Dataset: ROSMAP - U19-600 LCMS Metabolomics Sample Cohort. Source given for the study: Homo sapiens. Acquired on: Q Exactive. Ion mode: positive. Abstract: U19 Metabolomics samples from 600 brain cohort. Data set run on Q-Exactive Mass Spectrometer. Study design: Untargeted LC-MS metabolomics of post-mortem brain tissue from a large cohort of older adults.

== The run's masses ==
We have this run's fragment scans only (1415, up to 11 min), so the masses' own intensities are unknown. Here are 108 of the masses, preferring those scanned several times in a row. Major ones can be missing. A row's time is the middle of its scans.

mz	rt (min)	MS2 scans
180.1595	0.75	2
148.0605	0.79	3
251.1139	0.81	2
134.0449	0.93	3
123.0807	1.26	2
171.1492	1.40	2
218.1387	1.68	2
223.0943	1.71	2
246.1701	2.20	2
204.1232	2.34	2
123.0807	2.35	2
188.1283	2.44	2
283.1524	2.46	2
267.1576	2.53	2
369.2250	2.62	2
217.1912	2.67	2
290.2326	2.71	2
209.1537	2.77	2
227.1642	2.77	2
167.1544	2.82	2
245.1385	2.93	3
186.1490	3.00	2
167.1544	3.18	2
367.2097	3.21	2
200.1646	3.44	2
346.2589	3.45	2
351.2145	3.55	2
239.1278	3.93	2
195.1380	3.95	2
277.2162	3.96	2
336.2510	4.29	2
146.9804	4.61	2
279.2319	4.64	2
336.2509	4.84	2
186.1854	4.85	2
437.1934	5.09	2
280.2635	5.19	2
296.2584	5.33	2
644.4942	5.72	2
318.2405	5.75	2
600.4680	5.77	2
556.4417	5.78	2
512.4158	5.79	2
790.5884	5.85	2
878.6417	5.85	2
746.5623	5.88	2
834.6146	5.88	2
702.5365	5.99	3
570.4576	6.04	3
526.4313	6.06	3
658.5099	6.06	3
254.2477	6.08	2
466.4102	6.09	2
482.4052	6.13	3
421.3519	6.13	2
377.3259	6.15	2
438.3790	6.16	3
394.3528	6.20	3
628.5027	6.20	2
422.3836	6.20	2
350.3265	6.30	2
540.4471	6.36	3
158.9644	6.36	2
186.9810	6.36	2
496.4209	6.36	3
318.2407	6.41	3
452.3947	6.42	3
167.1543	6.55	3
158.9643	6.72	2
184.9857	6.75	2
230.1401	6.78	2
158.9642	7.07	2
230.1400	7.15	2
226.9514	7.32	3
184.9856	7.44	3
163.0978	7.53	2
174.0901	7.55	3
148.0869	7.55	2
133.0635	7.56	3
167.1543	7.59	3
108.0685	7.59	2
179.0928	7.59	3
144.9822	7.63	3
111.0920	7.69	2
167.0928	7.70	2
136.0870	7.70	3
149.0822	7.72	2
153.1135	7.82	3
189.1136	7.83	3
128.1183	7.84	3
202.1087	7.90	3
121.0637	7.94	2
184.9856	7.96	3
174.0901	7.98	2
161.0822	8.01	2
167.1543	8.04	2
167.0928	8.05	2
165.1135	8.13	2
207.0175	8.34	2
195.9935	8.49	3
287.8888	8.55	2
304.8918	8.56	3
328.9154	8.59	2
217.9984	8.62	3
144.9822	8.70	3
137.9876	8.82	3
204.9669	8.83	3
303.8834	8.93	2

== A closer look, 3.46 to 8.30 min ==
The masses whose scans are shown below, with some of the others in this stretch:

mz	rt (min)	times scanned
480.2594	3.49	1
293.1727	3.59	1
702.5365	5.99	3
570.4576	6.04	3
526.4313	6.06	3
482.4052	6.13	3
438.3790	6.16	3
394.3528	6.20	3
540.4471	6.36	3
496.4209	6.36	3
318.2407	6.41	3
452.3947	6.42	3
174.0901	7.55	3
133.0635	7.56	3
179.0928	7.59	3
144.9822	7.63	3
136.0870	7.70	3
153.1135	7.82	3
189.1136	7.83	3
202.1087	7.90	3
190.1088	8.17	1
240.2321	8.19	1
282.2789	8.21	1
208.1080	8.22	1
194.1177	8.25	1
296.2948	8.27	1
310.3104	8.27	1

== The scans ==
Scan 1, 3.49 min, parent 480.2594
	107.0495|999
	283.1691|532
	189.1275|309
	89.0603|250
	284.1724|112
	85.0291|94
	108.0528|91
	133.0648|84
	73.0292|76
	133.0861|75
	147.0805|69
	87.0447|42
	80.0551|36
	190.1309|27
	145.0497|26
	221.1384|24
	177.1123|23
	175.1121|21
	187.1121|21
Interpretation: Tentative: 2-[1,7-bis(4-hydroxyphenyl)heptan-3-yloxy]-6-(hydroxymethyl)oxane-3,4,5-triol (C25H34O8, [M+NH4]+), OCC1OC(OC(CCCCc2ccc(O)cc2)CCc2ccc(O)cc2)C(O)C(O)C1O, or a close isomer. (Phenylpropanoids and polyketides > Diarylheptanoids)

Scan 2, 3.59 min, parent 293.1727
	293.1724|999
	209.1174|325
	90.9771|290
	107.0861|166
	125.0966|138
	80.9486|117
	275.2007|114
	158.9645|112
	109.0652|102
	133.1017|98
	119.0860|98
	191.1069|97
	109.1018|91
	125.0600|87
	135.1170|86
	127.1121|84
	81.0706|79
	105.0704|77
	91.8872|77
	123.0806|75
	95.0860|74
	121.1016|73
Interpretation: The ion is C15H26NaO4+. This ion alone may not settle the call.

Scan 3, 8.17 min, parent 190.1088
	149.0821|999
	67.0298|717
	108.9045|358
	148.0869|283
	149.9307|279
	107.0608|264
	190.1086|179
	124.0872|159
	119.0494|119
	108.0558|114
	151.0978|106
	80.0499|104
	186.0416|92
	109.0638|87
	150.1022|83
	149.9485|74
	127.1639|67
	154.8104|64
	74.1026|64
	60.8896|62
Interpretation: The ion is C9H12N5+.

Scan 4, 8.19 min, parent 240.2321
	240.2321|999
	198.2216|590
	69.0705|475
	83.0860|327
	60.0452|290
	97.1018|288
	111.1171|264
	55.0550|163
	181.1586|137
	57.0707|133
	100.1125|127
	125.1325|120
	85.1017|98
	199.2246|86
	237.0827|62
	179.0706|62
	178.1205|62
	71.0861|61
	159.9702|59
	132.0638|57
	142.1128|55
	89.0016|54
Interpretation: The ion is C15H30NO+.

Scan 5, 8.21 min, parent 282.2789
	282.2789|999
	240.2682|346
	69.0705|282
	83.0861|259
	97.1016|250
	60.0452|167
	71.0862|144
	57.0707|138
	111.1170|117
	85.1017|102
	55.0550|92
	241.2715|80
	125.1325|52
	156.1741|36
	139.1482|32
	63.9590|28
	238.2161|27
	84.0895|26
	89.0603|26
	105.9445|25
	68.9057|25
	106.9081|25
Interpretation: The ion is C18H36NO+.
Possible structures (probability): N-[(E)-hexadec-2-enyl]acetamide, CCCCCCCCCCCCCC=CCNC(C)=O as [M+H]+ 27% | N-[(2S,3R)-3-hydroxyhexadecan-2-yl]acetamide, CCCCCCCCCCCCCC(O)C(C)NC(C)=O as [M+H-H2O]+ 8% | none of these 65%

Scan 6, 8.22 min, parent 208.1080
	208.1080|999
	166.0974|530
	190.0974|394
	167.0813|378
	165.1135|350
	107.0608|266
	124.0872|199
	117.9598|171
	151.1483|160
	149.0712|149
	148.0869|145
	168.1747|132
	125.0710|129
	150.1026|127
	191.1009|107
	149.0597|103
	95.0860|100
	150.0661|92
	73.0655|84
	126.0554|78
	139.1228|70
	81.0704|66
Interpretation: Fragment formulas: 190.0974 C10H12N3O+, 167.0813 C8H11N2O2+, 166.0974 C8H12N3O+, 149.0712 C8H9N2O+, 124.0872 C6H10N3+, 107.0608 C6H7N2+. The ion is C10H14N3O2+.

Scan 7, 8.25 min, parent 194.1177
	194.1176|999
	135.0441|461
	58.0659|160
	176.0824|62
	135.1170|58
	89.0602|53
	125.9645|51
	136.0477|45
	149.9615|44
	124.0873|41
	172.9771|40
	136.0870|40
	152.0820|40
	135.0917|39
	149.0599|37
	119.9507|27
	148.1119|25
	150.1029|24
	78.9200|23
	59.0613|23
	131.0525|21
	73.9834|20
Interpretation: Likely formula C11H15NO2 ([M+H]+, ion C11H16NO2+).

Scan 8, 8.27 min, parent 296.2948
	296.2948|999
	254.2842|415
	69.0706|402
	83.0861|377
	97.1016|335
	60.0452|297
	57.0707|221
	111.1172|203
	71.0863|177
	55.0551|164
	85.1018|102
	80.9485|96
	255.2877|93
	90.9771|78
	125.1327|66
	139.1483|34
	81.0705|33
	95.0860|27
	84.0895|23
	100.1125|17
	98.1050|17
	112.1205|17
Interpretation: Peaks explained: 254.2842 C17H36N+, 69.0706 C5H9+. The ion is C19H38NO+.

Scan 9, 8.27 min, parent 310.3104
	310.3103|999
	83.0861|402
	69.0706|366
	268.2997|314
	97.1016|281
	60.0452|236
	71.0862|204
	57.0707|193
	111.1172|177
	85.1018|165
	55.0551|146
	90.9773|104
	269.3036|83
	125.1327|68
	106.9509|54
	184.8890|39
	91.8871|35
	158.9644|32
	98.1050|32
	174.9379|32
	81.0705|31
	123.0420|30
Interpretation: Assigned ions: 268.2997 C18H38N+, 83.0861 C6H11+, 69.0706 C5H9+. The ion is C20H40NO+.

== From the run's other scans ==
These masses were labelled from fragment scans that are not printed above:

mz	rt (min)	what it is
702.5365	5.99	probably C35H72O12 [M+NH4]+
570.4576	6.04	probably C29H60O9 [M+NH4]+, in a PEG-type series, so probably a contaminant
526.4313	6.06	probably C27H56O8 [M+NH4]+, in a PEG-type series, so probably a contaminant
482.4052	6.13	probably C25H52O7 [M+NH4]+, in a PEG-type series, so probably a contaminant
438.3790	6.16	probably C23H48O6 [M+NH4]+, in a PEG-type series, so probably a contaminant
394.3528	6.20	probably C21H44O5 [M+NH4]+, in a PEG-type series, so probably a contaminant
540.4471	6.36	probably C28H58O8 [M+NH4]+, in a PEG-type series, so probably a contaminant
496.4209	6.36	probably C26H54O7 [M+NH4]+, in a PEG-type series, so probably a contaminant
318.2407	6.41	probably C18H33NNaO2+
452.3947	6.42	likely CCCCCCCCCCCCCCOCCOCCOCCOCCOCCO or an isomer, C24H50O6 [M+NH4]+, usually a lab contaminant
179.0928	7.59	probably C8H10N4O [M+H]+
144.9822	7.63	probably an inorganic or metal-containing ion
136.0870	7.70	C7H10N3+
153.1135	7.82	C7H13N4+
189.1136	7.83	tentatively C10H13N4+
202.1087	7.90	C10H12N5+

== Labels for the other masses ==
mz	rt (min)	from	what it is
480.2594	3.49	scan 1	tentatively 2-[1,7-bis(4-hydroxyphenyl)heptan-3-yloxy]-6-(hydroxymethyl)oxane-3,4,5-triol or an isomer, C25H34O8 [M+NH4]+
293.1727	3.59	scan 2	probably C15H26NaO4+
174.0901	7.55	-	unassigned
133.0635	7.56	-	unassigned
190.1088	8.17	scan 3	C9H12N5+
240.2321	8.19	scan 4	C15H30NO+
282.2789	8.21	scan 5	C18H36NO+
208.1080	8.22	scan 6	C10H14N3O2+
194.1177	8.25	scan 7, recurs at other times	probably C11H15NO2 [M+H]+ (perhaps background, or a peak's tail)
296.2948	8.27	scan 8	C19H38NO+
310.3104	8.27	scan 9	C20H40NO+